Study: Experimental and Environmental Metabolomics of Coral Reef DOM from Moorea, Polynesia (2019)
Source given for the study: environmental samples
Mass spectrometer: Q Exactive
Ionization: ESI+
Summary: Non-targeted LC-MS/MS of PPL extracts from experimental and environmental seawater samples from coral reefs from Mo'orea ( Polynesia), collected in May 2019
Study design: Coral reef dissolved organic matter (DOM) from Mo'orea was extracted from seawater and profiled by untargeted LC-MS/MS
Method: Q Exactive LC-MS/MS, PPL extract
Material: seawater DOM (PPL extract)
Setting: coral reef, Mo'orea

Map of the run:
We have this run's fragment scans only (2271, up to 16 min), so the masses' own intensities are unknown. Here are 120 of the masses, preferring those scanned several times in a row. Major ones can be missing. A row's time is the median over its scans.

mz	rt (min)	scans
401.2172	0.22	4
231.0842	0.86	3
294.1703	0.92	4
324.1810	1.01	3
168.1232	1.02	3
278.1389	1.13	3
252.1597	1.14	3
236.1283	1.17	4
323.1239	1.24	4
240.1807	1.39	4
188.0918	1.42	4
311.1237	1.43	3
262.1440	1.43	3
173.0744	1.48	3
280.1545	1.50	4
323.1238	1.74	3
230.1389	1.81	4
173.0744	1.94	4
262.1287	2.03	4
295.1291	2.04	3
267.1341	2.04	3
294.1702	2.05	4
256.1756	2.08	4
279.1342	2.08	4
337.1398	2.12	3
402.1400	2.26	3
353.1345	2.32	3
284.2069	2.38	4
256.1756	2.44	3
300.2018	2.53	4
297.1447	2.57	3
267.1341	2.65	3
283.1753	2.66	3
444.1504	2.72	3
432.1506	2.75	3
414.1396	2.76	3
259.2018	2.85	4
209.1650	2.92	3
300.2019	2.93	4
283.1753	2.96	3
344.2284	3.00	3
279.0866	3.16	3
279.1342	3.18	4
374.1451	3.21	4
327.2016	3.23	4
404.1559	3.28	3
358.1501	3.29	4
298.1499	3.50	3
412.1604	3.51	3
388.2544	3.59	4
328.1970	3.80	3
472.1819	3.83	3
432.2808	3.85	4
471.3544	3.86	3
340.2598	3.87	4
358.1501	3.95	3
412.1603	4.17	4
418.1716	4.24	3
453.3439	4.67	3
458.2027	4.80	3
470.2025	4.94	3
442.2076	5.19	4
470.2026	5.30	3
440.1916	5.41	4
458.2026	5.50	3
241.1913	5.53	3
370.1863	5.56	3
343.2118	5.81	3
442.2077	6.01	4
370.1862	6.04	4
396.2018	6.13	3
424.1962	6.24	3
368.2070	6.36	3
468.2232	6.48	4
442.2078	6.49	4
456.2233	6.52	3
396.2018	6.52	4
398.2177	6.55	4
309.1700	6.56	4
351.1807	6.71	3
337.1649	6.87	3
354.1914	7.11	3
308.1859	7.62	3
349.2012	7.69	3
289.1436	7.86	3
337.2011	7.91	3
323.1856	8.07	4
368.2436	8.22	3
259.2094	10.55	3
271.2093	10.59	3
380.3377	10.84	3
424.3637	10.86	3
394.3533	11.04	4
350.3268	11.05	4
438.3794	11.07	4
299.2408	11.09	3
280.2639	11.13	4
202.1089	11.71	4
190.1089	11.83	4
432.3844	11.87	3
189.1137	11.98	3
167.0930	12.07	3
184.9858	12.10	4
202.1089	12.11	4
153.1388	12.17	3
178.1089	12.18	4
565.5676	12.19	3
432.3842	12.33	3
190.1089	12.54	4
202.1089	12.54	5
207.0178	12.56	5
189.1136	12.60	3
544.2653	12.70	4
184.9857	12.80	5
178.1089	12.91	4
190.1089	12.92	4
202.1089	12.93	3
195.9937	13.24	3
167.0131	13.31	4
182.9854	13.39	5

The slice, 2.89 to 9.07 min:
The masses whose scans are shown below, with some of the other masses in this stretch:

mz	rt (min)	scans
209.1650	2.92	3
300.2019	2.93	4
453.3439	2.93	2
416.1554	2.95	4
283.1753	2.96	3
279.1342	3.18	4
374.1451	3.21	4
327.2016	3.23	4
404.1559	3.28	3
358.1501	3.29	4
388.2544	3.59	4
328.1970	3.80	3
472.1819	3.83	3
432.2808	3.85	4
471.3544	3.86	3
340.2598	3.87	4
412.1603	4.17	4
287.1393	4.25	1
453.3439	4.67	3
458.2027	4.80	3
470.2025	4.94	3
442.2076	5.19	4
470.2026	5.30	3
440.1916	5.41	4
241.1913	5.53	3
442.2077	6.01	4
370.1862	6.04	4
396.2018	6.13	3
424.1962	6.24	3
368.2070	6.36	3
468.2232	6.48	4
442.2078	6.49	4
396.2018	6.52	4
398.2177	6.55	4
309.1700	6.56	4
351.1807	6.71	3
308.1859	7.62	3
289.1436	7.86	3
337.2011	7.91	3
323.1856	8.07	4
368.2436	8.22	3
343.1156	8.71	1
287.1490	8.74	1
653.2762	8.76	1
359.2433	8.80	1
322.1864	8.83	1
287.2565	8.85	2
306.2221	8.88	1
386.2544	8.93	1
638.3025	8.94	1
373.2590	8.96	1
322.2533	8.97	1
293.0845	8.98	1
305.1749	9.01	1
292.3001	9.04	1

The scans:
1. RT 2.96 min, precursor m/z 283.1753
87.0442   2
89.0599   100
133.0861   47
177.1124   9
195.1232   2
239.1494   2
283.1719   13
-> Putatively Hexaethylene glycol (C12H26O7, [M+H]+): OCCOCCOCCOCCOCCOCCO. Belongs to Organooxygen compounds.
Fragment ions:
  87.0442 = C4H7O2+
  89.0599 = C4H9O2+ (*CCOCCO)
  133.0861 = C6H13O3+ (*CCOCCOCCO)
  177.1124 = C8H17O4+ (*CCOCCOCCOCCO)
  195.1232 = C8H19O5+ (*OCCOCCOCCOCCO)
  239.1494 = C10H23O6+ (C2H4O lost)

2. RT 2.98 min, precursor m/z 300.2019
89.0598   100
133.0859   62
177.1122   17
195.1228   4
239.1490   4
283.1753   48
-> Elutes with scan 1, and the two masses fit one molecule, C12H26O7, as [M+H]+ there and [M+NH4]+ here. C12H26O7, seen as [M+NH4]+; assigned to Hexaethylene glycol, OCCOCCOCCOCCOCCOCCO. (p = 0.95). Likely class: Organooxygen compounds.
Fragment ions:
  89.0598 = C4H9O2+ (*CCOCCO)
  133.0859 = C6H13O3+ (*CCOCCOCCO)
  283.1753 = C12H27O7+ (NH3 lost)
Possible structures for C12H26O7 [M+NH4]+ (probability):
  Hexaethylene glycol, OCCOCCOCCOCCOCCOCCO, p=0.95
  other, p=0.05

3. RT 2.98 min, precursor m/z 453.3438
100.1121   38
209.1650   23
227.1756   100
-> Ion formula C24H45N4O4+; adduct and structure open. (p = 0.91).
Fragment ions:
  100.1121 = C6H14N+
  209.1650 = C12H21N2O+
  227.1756 = C12H23N2O2+

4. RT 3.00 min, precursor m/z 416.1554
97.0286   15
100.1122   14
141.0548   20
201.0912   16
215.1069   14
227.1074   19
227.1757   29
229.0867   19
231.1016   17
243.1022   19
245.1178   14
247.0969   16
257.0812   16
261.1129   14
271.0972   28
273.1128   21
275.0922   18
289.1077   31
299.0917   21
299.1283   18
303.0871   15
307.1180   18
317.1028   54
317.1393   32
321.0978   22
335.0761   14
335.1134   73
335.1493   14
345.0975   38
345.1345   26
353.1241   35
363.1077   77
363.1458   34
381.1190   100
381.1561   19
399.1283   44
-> Ion formula C18H26NO10+; adduct and structure open. (p = 0.99).
Fragment ions:
  97.0286 = C5H5O2+
  141.0548 = C7H9O3+
  201.0912 = C13H13O2+
  215.1069 = C14H15O2+
  227.1074 = C15H15O2+
  231.1016 = C14H15O3+
  243.1022 = C15H15O3+
  245.1178 = C15H17O3+
  247.0969 = C14H15O4+
  257.0812 = C15H13O4+
  261.1129 = C15H17O4+
  271.0972 = C16H15O4+
  273.1128 = C16H17O4+
  275.0922 = C15H15O5+
  289.1077 = C16H17O5+
  299.0917 = C17H15O5+
  303.0871 = C16H15O6+
  307.1180 = C16H19O6+
  317.1028 = C17H17O6+
  321.0978 = C16H17O7+
  335.0761 = C16H15O8+
  335.1134 = C17H19O7+
  345.0975 = C18H17O7+
  353.1241 = C17H21O8+ (CH5NO2 lost)
  363.1077 = C18H19O8+ (2 H2O + NH3 lost)
  381.1190 = C18H21O9+ (H2O + NH3 lost)
  399.1283 = C18H23O10+ (NH3 lost)

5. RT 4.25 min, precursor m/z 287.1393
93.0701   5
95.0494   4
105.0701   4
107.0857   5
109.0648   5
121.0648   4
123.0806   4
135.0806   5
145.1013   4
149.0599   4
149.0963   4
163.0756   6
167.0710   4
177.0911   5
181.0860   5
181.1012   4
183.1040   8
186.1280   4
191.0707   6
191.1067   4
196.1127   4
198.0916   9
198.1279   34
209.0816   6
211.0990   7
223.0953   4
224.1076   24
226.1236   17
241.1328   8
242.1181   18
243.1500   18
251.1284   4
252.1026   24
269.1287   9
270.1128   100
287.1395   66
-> Likely formula C16H18N2O3 ([M+H]+, ion C16H19N2O3+). (p = 0.88).
Fragment ions:
  93.0701 = C7H9+
  95.0494 = C6H7O+
  107.0857 = C8H11+
  109.0648 = C7H9O+
  123.0806 = C8H11O+
  135.0806 = C9H11O+
  145.1013 = C11H13+
  149.0963 = C10H13O+
  163.0756 = C10H11O2+
  177.0911 = C11H13O2+
  181.0860 = C10H13O3+
  181.1012 = C14H13+
  186.1280 = C13H16N+
  191.0707 = C11H11O3+ (C5H8N2 lost)
  198.0916 = C13H12NO+ (C3H7NO2 lost)
  198.1279 = C14H16N+ (C2H3NO3 lost)
  224.1076 = C15H14NO+ (CH5NO2 lost)
  226.1236 = C15H16NO+ (CH3NO2 lost)
  242.1181 = C15H16NO2+ (CH3NO lost)
  243.1500 = C15H19N2O+ (CO2 lost)
  252.1026 = C16H14NO2+ (H2O + NH3 lost)
  269.1287 = C16H17N2O2+ (H2O lost)
  270.1128 = C16H16NO3+ (NH3 lost)
  287.1395 = C16H19N2O3+ precursor

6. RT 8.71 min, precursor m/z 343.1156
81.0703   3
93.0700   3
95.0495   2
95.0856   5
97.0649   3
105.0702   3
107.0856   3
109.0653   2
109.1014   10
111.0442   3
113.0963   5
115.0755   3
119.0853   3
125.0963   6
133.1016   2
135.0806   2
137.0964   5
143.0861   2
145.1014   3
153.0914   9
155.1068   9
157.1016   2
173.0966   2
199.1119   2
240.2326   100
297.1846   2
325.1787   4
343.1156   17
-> Best ion formula, uncertain: C14H24KO7+. This ion alone may not settle the call. Much of the strong signal is not assigned to this ion.

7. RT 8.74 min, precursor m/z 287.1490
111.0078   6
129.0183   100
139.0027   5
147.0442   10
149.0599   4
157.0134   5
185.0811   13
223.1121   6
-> Best ion formula, uncertain: C14H23O6+. (p = 0.85).
Fragment ions:
  111.0078 = C5H3O3+
  129.0183 = C5H5O4+
  147.0442 = C9H7O2+
  157.0134 = C6H5O5+
  185.0811 = C9H13O4+

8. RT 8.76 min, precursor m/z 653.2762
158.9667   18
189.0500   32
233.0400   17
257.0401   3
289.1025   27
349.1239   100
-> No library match. Formula candidates: C29H50O12PS+ 0.67. The first would be C29H49O12PS as [M+H]+. If C29H50O12PS+: fragment formulas: 349.1239 C15H26O5PS+, 233.0400 C9H14O3PS+.

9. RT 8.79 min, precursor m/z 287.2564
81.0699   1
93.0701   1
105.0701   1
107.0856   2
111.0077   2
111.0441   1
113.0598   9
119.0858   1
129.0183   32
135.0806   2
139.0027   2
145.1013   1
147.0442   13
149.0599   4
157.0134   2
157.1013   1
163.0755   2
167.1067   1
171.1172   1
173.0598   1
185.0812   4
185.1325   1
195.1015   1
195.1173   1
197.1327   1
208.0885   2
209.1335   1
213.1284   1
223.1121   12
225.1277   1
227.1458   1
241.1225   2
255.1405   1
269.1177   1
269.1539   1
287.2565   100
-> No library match. No confident formula.

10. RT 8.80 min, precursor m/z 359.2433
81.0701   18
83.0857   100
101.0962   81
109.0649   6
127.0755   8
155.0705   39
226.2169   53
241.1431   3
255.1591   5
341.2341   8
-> Likely formula C19H34O6 ([M+H]+, ion C19H35O6+). (p = 0.87).
Fragment ions:
  81.0701 = C6H9+
  83.0857 = C6H11+
  101.0962 = C6H13O+
  109.0649 = C7H9O+
  127.0755 = C7H11O2+
  155.0705 = C8H11O3+
  255.1591 = C14H23O4+

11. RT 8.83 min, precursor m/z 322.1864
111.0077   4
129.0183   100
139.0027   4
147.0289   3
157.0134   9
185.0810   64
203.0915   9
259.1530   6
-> [M+NH4]+ of C14H24O7; a weak lead is 1,3-Dibutyl citrate, CCCCOC(=O)CC(O)(CC(=O)OCCCC)C(=O)O or something close to it. (p = 0.51). Likely class: Carboxylic acids and derivatives.
Fragment ions:
  111.0077 = C5H3O3+
  129.0183 = C5H5O4+
  157.0134 = C6H5O5+
  203.0915 = C9H15O5+
Possible structures for C14H24O7 [M+NH4]+ (probability):
  1,3-Dibutyl citrate, CCCCOC(=O)CC(O)(CC(=O)OCCCC)C(=O)O, p=0.28
  5-butoxy-3-butoxycarbonyl-3-hydroxy-5-oxopentanoic acid, CCCCOC(=O)CC(O)(CC(=O)O)C(=O)OCCCC, p=0.09
  other, p=0.63

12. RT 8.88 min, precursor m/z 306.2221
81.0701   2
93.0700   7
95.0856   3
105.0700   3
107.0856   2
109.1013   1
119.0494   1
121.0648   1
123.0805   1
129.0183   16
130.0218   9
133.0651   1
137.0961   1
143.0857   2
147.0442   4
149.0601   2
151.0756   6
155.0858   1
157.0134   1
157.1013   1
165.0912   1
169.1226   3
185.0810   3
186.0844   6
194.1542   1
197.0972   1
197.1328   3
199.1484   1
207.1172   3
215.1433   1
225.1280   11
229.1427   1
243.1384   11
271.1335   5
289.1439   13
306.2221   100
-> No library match. No confident formula. Small ions: 157.1013 C12H13+, 155.0858 C12H11+, 143.0857 C11H11+, 109.1013 C8H13+, 107.0856 C8H11+, 105.0700 C8H9+, 95.0856 C7H11+, 93.0700 C7H9+, 81.0701 C6H9+.

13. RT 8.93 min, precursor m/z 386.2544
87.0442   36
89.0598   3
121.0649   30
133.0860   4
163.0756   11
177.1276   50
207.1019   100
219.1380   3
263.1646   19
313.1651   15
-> [M+NH4]+ of C20H32O6, probably Cc1cc(CCC(=O)OCCOCCOCCO)cc(C(C)(C)C)c1O. (p = 0.80). Likely class: Benzene and substituted derivatives.
Fragment ions:
  87.0442 = C4H7O2+
  121.0649 = C8H9O+
  163.0756 = C10H11O2+
  177.1276 = C12H17O+ (*Cc1cc(C)c(O)c(C(C)(C)C)c1)
  207.1019 = C12H15O3+
  313.1651 = C16H25O6+ (*c1cc(CCC(=O)OCCOCCOCCO)cc(C)c1O)
Possible structures for C20H32O6 [M+NH4]+ (probability):
  Cc1cc(CCC(=O)OCCOCCOCCO)cc(C(C)(C)C)c1O, p=0.80
  other, p=0.20

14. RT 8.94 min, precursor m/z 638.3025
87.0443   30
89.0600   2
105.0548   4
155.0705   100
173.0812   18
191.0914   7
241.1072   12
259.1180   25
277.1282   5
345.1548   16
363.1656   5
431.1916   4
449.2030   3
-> [M+NH4]+ of C28H44O15, probably CC(O)CC(=O)OC(C)CC(=O)OC(C)CC(=O)OC(C)CC(=O)OC(C)CC(=O)OC(C)CC(=O)OC(C)CC(=O)O. (p = 0.75). Likely class: Carboxylic acids and derivatives.
Fragment ions:
  87.0443 = C4H7O2+
  105.0548 = C4H9O3+
  155.0705 = C8H11O3+
  173.0812 = C8H13O4+
  191.0914 = C8H15O5+
  241.1072 = C12H17O5+
  259.1180 = C12H19O6+
  277.1282 = C12H21O7+
  345.1548 = C16H25O8+
  363.1656 = C16H27O9+
  431.1916 = C20H31O10+
Possible structures for C28H44O15 [M+NH4]+ (probability):
  CC(O)CC(=O)OC(C)CC(=O)OC(C)CC(=O)OC(C)CC(=O)OC(C)CC(=O)OC(C)CC(=O)OC(C)CC(=O)O, p=0.75
  other, p=0.25

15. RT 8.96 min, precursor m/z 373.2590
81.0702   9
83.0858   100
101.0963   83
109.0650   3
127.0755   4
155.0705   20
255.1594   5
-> Likely formula C20H36O6 ([M+H]+, ion C20H37O6+). (p = 0.98).
Fragment ions:
  81.0702 = C6H9+
  83.0858 = C6H11+
  101.0963 = C6H13O+
  127.0755 = C7H11O2+
  155.0705 = C8H11O3+
  255.1594 = C14H23O4+
Possible structures for C20H36O6 [M+H]+ (probability):
  bis(6-hydroxyhexyl) cyclohexane-1,2-dicarboxylate, O=C(OCCCCCCO)C1CCCCC1C(=O)OCCCCCCO, p=0.43
  other, p=0.57

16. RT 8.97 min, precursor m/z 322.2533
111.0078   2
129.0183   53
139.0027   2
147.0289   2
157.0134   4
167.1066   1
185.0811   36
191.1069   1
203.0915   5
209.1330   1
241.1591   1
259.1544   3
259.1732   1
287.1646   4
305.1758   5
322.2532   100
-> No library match. No confident formula.

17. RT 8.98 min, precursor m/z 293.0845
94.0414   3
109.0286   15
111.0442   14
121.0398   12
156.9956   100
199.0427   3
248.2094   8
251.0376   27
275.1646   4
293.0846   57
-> Tentatively 4-((4-Isopropoxyphenyl)sulfonyl)phenol, CC(C)Oc1ccc(S(=O)(=O)c2ccc(O)cc2)cc1 (C15H16O4S, [M+H]+). (p = 0.53). Likely class: Benzene and substituted derivatives.
Fragment ions:
  109.0286 = C6H5O2+
  111.0442 = C6H7O2+
  156.9956 = C6H5O3S+
  251.0376 = C12H11O4S+ (C3H6 lost)
  293.0846 = C15H17O4S+ precursor
Possible structures for C15H16O4S [M+H]+ (probability):
  4-((4-Isopropoxyphenyl)sulfonyl)phenol, CC(C)Oc1ccc(S(=O)(=O)c2ccc(O)cc2)cc1, p=0.53
  other, p=0.47

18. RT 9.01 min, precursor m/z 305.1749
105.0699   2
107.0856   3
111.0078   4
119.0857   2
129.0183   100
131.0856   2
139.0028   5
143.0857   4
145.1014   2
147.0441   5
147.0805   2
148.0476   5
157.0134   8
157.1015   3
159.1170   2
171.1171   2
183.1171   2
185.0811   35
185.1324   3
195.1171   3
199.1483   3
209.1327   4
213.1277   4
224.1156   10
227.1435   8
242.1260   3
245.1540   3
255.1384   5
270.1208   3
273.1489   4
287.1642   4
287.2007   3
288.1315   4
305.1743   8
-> Ion formula C18H25O4+; adduct and structure open. A better scan would help confirm this. (p = 0.97).
Fragment ions:
  129.0183 = C5H5O4+
  147.0441 = C9H7O2+
  185.0811 = C9H13O4+
  209.1327 = C16H17+
  227.1435 = C16H19O+ (C2H6O3 lost)
  255.1384 = C17H19O2+
  287.1642 = C18H23O3+ (H2O lost)
  305.1743 = C18H25O4+ precursor

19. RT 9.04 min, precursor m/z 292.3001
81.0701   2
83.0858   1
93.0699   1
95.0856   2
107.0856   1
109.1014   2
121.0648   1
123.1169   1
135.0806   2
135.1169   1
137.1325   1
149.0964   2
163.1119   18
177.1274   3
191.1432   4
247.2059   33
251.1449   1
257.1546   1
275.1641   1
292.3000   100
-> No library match. No confident formula. Small ions: 109.1014 C8H13+, 95.0856 C7H11+.

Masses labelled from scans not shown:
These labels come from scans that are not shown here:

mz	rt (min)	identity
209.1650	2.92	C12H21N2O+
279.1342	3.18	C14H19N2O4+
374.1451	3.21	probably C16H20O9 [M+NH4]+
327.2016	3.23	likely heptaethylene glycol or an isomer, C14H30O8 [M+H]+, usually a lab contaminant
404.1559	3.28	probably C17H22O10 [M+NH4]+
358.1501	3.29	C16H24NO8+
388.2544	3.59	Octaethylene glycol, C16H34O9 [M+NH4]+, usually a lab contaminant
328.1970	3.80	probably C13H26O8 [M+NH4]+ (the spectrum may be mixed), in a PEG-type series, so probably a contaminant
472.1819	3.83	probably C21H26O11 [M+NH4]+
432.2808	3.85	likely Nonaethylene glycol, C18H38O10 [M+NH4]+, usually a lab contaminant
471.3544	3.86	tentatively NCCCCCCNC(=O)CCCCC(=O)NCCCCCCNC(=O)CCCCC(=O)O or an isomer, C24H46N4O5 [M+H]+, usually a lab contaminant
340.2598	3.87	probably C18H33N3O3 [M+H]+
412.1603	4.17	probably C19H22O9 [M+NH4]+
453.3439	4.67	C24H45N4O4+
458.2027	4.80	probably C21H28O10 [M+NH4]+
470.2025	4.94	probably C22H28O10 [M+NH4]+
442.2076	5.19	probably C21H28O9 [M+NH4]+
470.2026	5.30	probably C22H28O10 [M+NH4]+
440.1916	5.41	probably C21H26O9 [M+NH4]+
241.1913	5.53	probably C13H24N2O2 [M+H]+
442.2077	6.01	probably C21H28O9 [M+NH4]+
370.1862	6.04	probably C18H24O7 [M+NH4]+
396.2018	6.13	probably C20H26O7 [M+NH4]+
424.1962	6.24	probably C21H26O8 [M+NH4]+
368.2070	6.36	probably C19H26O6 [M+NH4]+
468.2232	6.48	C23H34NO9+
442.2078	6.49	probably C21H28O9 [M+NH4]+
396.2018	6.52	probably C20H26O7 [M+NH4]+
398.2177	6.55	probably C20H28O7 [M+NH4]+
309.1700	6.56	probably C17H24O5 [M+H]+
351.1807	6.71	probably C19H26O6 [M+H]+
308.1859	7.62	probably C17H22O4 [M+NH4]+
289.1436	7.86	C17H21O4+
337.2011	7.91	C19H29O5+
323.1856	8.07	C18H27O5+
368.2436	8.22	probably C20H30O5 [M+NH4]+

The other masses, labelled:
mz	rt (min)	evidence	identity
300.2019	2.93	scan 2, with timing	probably [M+NH4]+ of the molecule that gives 283.1753 (putatively Hexaethylene glycol), usually a lab contaminant
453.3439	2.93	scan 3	C24H45N4O4+
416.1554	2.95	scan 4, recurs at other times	C18H26NO10+ (perhaps background, or a peak's tail)
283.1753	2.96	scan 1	putatively Hexaethylene glycol, C12H26O7 [M+H]+, usually a lab contaminant
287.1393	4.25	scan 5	probably C16H18N2O3 [M+H]+
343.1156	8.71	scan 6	tentatively C14H24KO7+ (the spectrum may be mixed)
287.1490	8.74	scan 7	tentatively C14H23O6+
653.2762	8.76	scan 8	unknown
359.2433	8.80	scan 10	probably C19H34O6 [M+H]+
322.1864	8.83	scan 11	tentatively 1,3-Dibutyl citrate or an isomer, C14H24O7 [M+NH4]+, usually a lab contaminant
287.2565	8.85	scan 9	unknown
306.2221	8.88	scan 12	unknown
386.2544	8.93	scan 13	likely Cc1cc(CCC(=O)OCCOCCOCCO)cc(C(C)(C)C)c1O, C20H32O6 [M+NH4]+, usually a lab contaminant
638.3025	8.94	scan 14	likely CC(O)CC(=O)OC(C)CC(=O)OC(C)CC(=O)OC(C)CC(=O)OC(C)CC(=O)OC(C)CC(=O)OC(C)CC(=O)O, C28H44O15 [M+NH4]+, usually a lab contaminant
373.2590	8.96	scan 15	probably C20H36O6 [M+H]+
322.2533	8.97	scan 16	unknown
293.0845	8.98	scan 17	tentatively 4-((4-Isopropoxyphenyl)sulfonyl)phenol, C15H16O4S [M+H]+, usually a lab contaminant
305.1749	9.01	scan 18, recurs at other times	probably C18H25O4+ (perhaps background, or a peak's tail)
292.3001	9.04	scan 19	unknown

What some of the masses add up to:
- At 2.96 min, 2 masses probably come from one molecule, putatively Hexaethylene glycol (C12H26O7), usually a lab contaminant: 283.1753 [M+H]+ and 300.2019 [M+NH4]+.